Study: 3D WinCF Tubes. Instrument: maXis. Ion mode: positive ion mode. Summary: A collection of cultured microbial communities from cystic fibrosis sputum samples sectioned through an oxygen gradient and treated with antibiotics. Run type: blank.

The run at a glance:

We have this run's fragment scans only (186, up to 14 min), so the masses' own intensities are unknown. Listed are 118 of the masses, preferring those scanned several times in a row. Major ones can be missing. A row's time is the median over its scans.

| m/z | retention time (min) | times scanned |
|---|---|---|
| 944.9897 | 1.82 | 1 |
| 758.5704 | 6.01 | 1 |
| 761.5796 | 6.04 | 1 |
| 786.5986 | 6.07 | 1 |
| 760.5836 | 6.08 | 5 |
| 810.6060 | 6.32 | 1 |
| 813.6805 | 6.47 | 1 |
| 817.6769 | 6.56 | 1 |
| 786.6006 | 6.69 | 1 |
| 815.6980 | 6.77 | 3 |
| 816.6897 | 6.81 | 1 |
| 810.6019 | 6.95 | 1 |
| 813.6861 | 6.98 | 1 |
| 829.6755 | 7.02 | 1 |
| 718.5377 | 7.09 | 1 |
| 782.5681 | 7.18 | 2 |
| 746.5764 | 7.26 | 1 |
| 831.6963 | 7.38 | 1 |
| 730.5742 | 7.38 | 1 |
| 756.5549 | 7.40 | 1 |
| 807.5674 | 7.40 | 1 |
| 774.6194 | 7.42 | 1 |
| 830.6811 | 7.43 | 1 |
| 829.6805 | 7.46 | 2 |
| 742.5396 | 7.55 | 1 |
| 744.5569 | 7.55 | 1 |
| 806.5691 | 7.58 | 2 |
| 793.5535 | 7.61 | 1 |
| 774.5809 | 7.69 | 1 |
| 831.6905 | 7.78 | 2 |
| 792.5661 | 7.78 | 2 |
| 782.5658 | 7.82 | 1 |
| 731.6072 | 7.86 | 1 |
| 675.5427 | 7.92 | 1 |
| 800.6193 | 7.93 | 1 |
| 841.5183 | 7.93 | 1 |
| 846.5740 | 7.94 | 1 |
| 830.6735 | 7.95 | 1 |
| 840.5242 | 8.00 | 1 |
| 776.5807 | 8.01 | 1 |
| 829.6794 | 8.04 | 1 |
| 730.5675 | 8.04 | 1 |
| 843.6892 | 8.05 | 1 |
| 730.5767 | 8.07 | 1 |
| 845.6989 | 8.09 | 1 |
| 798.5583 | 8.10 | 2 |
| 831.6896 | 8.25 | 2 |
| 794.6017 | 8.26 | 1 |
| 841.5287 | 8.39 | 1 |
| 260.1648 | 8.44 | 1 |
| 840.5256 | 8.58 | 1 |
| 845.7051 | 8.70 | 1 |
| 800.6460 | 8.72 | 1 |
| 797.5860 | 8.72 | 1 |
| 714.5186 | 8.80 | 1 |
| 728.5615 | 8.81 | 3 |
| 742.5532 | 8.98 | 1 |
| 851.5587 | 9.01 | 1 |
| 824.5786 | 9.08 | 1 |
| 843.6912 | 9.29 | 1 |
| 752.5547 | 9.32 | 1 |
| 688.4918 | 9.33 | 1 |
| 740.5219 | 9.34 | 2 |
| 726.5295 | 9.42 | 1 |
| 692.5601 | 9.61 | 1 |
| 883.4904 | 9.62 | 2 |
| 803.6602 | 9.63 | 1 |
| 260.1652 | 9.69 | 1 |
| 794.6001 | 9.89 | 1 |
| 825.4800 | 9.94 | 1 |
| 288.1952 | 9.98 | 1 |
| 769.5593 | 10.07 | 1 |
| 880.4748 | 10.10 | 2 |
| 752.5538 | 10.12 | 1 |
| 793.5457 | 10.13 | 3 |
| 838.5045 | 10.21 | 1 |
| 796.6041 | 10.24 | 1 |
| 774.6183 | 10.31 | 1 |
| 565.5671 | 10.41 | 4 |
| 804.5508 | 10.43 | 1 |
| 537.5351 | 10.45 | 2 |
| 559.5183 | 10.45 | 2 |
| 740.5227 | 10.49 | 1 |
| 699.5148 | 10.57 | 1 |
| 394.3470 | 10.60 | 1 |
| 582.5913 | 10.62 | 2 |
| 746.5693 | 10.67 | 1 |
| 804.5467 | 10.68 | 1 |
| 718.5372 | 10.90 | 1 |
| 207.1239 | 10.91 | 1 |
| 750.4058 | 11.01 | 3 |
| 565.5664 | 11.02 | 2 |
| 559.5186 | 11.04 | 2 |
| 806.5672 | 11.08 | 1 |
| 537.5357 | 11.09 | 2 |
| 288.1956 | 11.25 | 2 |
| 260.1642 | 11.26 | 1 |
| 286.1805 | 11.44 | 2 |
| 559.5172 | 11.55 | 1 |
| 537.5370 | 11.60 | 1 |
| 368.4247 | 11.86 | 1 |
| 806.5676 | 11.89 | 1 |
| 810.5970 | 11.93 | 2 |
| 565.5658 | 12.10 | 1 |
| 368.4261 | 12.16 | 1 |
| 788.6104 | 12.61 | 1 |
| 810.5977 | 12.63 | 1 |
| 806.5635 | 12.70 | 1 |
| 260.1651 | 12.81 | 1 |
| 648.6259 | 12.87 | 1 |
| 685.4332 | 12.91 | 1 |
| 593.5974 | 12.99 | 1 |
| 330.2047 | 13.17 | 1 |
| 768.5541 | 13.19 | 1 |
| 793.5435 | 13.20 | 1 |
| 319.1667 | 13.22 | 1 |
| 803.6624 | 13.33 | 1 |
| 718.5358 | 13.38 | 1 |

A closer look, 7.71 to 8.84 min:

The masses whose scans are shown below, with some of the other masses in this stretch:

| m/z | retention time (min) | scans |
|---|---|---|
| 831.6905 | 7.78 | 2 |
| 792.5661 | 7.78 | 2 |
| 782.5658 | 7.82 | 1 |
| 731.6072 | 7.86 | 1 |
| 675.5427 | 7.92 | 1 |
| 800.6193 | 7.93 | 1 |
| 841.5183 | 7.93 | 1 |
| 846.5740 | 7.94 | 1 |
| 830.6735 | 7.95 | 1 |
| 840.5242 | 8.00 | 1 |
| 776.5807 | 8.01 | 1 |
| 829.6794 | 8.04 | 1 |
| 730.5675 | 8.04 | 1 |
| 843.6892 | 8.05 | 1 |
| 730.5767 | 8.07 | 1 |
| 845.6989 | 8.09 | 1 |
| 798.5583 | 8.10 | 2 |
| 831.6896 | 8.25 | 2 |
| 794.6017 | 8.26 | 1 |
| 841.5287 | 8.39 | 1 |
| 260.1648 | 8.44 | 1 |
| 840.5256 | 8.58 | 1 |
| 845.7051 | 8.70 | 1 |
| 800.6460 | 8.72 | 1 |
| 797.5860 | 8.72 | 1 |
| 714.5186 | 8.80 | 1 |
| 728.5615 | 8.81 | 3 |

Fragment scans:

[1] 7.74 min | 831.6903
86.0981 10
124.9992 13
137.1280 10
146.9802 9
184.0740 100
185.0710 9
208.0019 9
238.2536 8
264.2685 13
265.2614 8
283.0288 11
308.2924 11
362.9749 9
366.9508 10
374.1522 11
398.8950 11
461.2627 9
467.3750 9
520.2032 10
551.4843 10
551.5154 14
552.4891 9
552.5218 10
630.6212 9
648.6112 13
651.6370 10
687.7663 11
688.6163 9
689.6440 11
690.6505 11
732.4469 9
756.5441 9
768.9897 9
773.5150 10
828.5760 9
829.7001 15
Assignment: Ion formula probably C47H96N2O7P+.
Peak formulas, by exact mass: 124.9992 = C2H6O4P+ | 238.2536 = C16H32N+ | 264.2685 = C18H34N+ | 265.2614 = C17H33N2+ | 308.2924 = C20H38NO+ | 551.4843 = C30H68N2O4P+ | 551.5154 = C34H67N2O3+ | 648.6112 = C45H78NO+ | 690.6505 = C41H89NO4P+

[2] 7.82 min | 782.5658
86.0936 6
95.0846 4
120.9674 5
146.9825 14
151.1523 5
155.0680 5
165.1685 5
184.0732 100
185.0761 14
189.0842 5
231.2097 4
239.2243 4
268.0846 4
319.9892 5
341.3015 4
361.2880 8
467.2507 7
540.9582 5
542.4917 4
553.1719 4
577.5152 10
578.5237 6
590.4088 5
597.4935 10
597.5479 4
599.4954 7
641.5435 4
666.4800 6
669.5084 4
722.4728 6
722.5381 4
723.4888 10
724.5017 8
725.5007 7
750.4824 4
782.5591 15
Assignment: Likely formula C44H80NO8P ([M+H]+, ion C44H81NO8P+). Confidence 0.76. Likely class: Glycerophospholipids.
Peak formulas, by exact mass: 95.0846 = C7H11+ | 120.9674 = C2H2O4P+ | 146.9825 = C4H4O4P+ | 231.2097 = C17H27+ | 341.3015 = C21H41O3+ | 542.4917 = C36H64NO2+ | 577.5152 = C37H69O4+ | 666.4800 = C38H69NO6P+ | 723.4888 = C41H72O8P+ (C3H9N lost) | 782.5591 = C44H81NO8P+ (precursor)

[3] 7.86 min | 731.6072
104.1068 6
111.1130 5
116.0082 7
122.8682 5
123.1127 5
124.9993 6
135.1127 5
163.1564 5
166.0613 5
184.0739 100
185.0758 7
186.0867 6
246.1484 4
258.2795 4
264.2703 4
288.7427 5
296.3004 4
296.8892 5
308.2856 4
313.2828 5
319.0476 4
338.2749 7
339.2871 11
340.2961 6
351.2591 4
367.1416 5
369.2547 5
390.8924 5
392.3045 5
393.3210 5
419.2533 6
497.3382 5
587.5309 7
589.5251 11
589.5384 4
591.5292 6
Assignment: SM 36:1;O2, C41H83N2O6P, [M+H]+; sphingomyelin by its class-specific fragments.
Peak formulas, by exact mass: 104.1068 = C5H14NO+ | 124.9993 = C2H6O4P+ | 135.1127 = C5H15N2O2+ | 166.0613 = C5H13NO3P+ | 246.1484 = C15H20NO2+ | 258.2795 = C16H36NO+ | 313.2828 = C18H37N2O2+ | 339.2871 = C21H39O3+ | 419.2533 = C21H40O6P+

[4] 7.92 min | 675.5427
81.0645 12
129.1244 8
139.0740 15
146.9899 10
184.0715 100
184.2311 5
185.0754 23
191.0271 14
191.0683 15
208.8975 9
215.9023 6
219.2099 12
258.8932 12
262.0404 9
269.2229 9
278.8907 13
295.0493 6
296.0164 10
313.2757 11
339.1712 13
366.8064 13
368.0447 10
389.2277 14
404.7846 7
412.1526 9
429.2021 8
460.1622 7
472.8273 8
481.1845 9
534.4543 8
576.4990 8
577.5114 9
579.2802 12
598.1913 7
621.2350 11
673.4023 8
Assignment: sphingomyelin; SM 32:1;O2; C37H75N2O6P; [M+H]+.
Peak formulas, by exact mass: 139.0740 = C8H11O2+ | 191.0683 = C11H11O3+ | 219.2099 = C16H27+ | 269.2229 = C15H29N2O2+

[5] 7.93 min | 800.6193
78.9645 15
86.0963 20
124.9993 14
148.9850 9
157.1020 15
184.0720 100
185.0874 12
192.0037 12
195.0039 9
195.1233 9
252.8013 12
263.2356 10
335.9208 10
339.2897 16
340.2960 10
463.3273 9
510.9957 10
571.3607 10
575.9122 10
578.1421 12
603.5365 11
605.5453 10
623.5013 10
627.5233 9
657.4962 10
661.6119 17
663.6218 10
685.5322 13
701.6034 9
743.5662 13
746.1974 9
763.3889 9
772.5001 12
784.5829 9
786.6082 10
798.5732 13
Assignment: Ion formula probably C45H87NO8P+. Confidence 0.74.
Peak formulas, by exact mass: 86.0963 = C5H12N+ | 124.9993 = C2H6O4P+ | 157.1020 = C12H13+ | 192.0037 = C5H7NO5P+ | 195.0039 = C5H8O6P+ | 195.1233 = C8H19O5+ | 263.2356 = C18H31O+ | 339.2897 = C21H39O3+ | 603.5365 = C39H71O4+ | 623.5013 = C34H72O7P+ | 661.6119 = C43H81O4+ | 701.6034 = C45H81O5+ | 784.5829 = C44H83NO8P+ (CH4 lost)

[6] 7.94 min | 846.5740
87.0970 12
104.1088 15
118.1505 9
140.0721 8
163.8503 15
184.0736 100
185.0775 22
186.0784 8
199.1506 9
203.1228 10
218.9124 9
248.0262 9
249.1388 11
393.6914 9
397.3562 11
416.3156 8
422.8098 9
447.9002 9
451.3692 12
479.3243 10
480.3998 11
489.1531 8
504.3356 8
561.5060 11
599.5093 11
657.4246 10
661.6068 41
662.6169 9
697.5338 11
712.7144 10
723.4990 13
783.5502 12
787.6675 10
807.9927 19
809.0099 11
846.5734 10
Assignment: Ion formula probably C47H86KNO7P+. This ion alone may not settle the call. Confidence 0.69.
Peak formulas, by exact mass: 416.3156 = C26H42NO3+ | 480.3998 = C29H54NO4+ | 657.4246 = C34H67KO7P+

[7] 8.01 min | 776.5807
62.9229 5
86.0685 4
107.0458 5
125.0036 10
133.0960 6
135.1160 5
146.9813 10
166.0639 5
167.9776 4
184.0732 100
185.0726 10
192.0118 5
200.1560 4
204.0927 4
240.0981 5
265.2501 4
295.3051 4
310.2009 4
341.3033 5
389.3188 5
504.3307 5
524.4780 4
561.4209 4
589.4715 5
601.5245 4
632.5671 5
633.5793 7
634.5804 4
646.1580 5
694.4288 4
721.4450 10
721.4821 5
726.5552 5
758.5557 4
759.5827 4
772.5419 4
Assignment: Tentatively the lipid PC 34:1;O (C42H82NO9P, [M+H]+). Confidence 0.57.
Peak formulas, by exact mass: 135.1160 = C10H15+ | 166.0639 = C12H8N+ | 240.0981 = C8H19NO5P+ | 265.2501 = C18H33O+ | 310.2009 = C17H28NO4+ | 341.3033 = C21H41O3+ | 504.3307 = C22H51NO9P+ | 632.5671 = C37H79NO4P+ | 633.5793 = C41H77O4+

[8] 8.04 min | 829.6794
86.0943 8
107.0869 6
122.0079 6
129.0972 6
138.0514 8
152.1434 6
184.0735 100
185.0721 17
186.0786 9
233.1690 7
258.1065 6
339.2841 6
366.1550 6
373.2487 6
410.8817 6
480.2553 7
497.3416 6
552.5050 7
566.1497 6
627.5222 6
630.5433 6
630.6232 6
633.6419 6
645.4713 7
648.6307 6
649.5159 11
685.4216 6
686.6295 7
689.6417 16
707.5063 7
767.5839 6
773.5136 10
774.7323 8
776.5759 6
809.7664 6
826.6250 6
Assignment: Likely formula C47H90NO7P ([M+NH4]+, ion C47H94N2O7P+). Confidence 0.74.
Peak formulas, by exact mass: 152.1434 = C10H18N+ | 649.5159 = C36H74O7P+

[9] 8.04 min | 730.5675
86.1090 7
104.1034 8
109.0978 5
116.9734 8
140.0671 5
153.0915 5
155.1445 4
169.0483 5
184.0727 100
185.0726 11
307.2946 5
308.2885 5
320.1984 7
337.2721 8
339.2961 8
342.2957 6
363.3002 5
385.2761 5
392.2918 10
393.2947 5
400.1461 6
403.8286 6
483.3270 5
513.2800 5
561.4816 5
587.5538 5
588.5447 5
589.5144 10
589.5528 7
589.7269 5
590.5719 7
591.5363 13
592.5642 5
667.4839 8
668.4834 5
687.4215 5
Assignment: Ion formula probably C41H81NO7P+. This scan alone may not settle the call. Confidence 0.71.
Peak formulas, by exact mass: 116.9734 = C3H2O3P+ | 153.0915 = C9H13O2+ | 169.0483 = C8H9O4+ | 337.2721 = C21H37O3+ | 561.4816 = C36H65O4+ | 588.5447 = C35H75NO3P+ | 589.5144 = C38H69O4+ | 589.5528 = C39H73O3+ | 591.5363 = C38H71O4+ | 592.5642 = C38H74NO3+

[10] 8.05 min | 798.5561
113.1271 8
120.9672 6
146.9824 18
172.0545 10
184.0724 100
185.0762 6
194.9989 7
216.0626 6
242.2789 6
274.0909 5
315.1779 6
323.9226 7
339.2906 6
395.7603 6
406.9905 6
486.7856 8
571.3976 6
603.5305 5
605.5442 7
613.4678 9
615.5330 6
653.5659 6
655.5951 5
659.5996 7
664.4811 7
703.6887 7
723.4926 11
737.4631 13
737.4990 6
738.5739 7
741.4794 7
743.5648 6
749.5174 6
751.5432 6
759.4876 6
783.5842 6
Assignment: Ion formula probably C44H81NO9P+. This scan alone may not settle the call. Confidence 0.64.
Peak formulas, by exact mass: 120.9672 = C2H2O4P+ | 146.9824 = C4H4O4P+ | 216.0626 = C5H15NO6P+ | 315.1779 = C16H27O6+ | 603.5305 = C39H71O4+ | 615.5330 = C40H71O4+ | 659.5996 = C43H79O4+ | 723.4926 = C41H72O8P+ (C3H9NO lost)

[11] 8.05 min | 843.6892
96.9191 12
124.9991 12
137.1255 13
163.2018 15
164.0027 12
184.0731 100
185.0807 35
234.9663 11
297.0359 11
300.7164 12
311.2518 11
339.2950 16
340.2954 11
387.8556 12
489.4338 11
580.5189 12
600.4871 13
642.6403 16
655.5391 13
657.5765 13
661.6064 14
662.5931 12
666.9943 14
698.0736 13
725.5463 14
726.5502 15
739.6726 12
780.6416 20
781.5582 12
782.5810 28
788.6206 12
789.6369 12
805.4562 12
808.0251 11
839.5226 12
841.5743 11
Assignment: Ion formula probably C48H96N2O7P+. This scan alone may not settle the call.

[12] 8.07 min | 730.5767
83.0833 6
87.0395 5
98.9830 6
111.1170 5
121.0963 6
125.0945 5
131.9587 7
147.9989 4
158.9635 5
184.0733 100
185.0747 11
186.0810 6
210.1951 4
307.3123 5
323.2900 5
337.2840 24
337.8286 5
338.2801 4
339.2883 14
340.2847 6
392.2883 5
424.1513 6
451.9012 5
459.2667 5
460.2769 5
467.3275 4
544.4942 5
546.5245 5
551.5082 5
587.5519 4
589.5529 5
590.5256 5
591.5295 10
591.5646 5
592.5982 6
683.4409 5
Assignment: Ion formula probably C41H81NO7P+. Confidence 0.57.
Peak formulas, by exact mass: 98.9830 = H4O4P+ | 111.1170 = C8H15+ | 125.0945 = C8H13O+ | 337.2840 = C18H42O3P+ | 339.2883 = C21H39O3+ | 340.2847 = C20H38NO3+ | 392.2883 = C20H43NO4P+ | 460.2769 = C23H43NO6P+ | 546.5245 = C36H68NO2+ | 587.5519 = C36H76O3P+ | 589.5529 = C39H73O3+ | 590.5256 = C34H73NO4P+ | 592.5982 = C39H78NO2+

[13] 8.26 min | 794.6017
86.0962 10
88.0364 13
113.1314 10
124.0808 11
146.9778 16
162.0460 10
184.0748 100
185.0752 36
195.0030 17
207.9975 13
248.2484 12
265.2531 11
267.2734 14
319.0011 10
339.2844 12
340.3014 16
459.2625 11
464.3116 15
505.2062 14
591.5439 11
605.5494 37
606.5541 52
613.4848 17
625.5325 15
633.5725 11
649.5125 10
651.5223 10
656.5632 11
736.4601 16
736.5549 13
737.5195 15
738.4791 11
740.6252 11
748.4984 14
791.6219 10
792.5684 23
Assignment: Tentatively the lipid PC O-38:5 (C46H84NO7P, [M+H]+). This scan alone may not settle the call. Confidence 0.63.
Peak formulas, by exact mass: 86.0962 = C5H12N+ | 113.1314 = C8H17+ | 195.0030 = C5H8O6P+ | 265.2531 = C18H33O+ | 340.3014 = C24H38N+ | 464.3116 = C23H47NO6P+ | 605.5494 = C39H73O4+ | 736.5549 = C43H79NO6P+ (C3H6O lost)

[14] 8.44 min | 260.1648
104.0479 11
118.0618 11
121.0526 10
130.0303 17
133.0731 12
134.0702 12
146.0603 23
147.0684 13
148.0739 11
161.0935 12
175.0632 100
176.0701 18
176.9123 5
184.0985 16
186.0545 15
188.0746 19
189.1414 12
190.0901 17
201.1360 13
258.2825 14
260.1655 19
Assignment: [M+H]+ of C16H21NO2; best candidate, uncertain: 2-heptyl-3-hydroxy-4(1H)-Quinolone, CCCCCCCc1nc2ccccc2c(O)c1O. Confidence 0.70. Likely class: Quinolines and derivatives.
Possible structures for C16H21NO2 [M+H]+ (probability): 2-heptyl-3-hydroxy-4(1H)-Quinolone, CCCCCCCc1nc2ccccc2c(O)c1O, p=70% | something else, p=30%
Peak formulas, by exact mass: 104.0479 = C7H6N+ | 146.0603 = C9H8NO+ | 148.0739 = C9H10NO+ | 176.0701 = C10H10NO2+ (C6H12 lost) | 260.1655 = C16H22NO2+ (precursor)

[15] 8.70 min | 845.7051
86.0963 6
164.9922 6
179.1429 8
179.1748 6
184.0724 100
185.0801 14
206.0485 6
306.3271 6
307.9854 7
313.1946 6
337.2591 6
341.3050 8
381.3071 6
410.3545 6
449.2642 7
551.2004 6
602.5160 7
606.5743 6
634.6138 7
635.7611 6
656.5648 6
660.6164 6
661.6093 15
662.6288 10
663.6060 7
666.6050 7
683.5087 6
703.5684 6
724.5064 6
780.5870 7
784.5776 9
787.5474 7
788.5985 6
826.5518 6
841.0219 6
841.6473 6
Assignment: Tentatively the lipid PC O-40:2 (C48H94NO7P, [M+NH4]+). This scan alone may not settle the call. Confidence 0.67.
Peak formulas, by exact mass: 86.0963 = C5H12N+ | 179.1429 = C12H19O+ | 185.0801 = C9H13O4+ | 381.3071 = C22H41N2O3+ | 634.6138 = C41H80NO3+ | 703.5684 = C39H80N2O6P+

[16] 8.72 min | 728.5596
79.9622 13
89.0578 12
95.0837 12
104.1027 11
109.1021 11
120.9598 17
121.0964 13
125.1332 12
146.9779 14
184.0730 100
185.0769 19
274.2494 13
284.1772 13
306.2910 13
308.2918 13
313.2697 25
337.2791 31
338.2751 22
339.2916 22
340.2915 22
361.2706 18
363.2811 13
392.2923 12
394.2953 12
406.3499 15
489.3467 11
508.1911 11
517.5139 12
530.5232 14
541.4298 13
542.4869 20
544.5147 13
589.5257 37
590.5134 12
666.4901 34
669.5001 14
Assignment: Ion formula probably C41H79NO7P+.

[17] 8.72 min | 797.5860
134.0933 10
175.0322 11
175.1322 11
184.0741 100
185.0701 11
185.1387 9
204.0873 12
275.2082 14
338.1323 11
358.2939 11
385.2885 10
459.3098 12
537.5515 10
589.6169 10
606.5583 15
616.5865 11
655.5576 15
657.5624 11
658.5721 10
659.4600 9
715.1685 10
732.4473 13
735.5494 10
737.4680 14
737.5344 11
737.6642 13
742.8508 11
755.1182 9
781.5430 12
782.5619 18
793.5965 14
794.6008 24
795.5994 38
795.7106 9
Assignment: Ion formula probably C45H83NO8P+.

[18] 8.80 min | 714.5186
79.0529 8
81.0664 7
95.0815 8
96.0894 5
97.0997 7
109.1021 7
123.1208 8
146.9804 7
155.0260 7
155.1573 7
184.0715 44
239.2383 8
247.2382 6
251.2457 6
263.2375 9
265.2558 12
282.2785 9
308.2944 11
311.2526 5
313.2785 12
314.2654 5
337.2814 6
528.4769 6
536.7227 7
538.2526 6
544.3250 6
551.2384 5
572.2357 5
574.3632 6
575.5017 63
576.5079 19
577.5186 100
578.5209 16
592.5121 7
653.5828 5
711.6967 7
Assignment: Fragments with one fitting formula: 109.1021 C8H13+, 97.0997 C7H13+. No confident formula. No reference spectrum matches.

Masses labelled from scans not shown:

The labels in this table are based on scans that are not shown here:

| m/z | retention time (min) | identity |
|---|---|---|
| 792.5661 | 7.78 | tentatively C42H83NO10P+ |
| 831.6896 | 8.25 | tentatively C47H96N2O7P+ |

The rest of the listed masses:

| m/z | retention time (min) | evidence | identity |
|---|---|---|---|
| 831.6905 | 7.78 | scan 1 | tentatively C47H96N2O7P+ |
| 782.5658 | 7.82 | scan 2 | probably C44H80NO8P [M+H]+ |
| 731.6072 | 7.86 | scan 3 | SM 36:1;O2, C41H83N2O6P [M+H]+ |
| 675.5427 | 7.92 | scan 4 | SM 32:1;O2, C37H75N2O6P [M+H]+ |
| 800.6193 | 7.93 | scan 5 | tentatively C45H87NO8P+ |
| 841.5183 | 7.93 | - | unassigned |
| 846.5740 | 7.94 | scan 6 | tentatively C47H86KNO7P+ |
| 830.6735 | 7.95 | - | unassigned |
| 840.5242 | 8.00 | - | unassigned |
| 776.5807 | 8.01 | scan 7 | tentatively PC 34:1;O, C42H82NO9P [M+H]+ |
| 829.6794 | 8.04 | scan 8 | probably C47H90NO7P [M+NH4]+ |
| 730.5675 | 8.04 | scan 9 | tentatively C41H81NO7P+ |
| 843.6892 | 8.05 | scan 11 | tentatively C48H96N2O7P+ |
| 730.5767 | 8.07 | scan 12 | tentatively C41H81NO7P+ |
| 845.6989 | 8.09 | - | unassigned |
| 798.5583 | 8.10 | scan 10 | tentatively C44H81NO9P+ |
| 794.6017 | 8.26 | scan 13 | tentatively PC O-38:5, C46H84NO7P [M+H]+ |
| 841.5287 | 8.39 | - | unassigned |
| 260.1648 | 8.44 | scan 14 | tentatively 2-heptyl-3-hydroxy-4(1H)-Quinolone, C16H21NO2 [M+H]+ |
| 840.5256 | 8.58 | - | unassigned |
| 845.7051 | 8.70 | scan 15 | tentatively PC O-40:2, C48H94NO7P [M+NH4]+ |
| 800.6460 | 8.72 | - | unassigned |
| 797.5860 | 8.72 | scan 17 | perhaps an isotope peak of C45H83NO8P+ |
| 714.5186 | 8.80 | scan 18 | unassigned |
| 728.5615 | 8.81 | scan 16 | tentatively C41H79NO7P+ |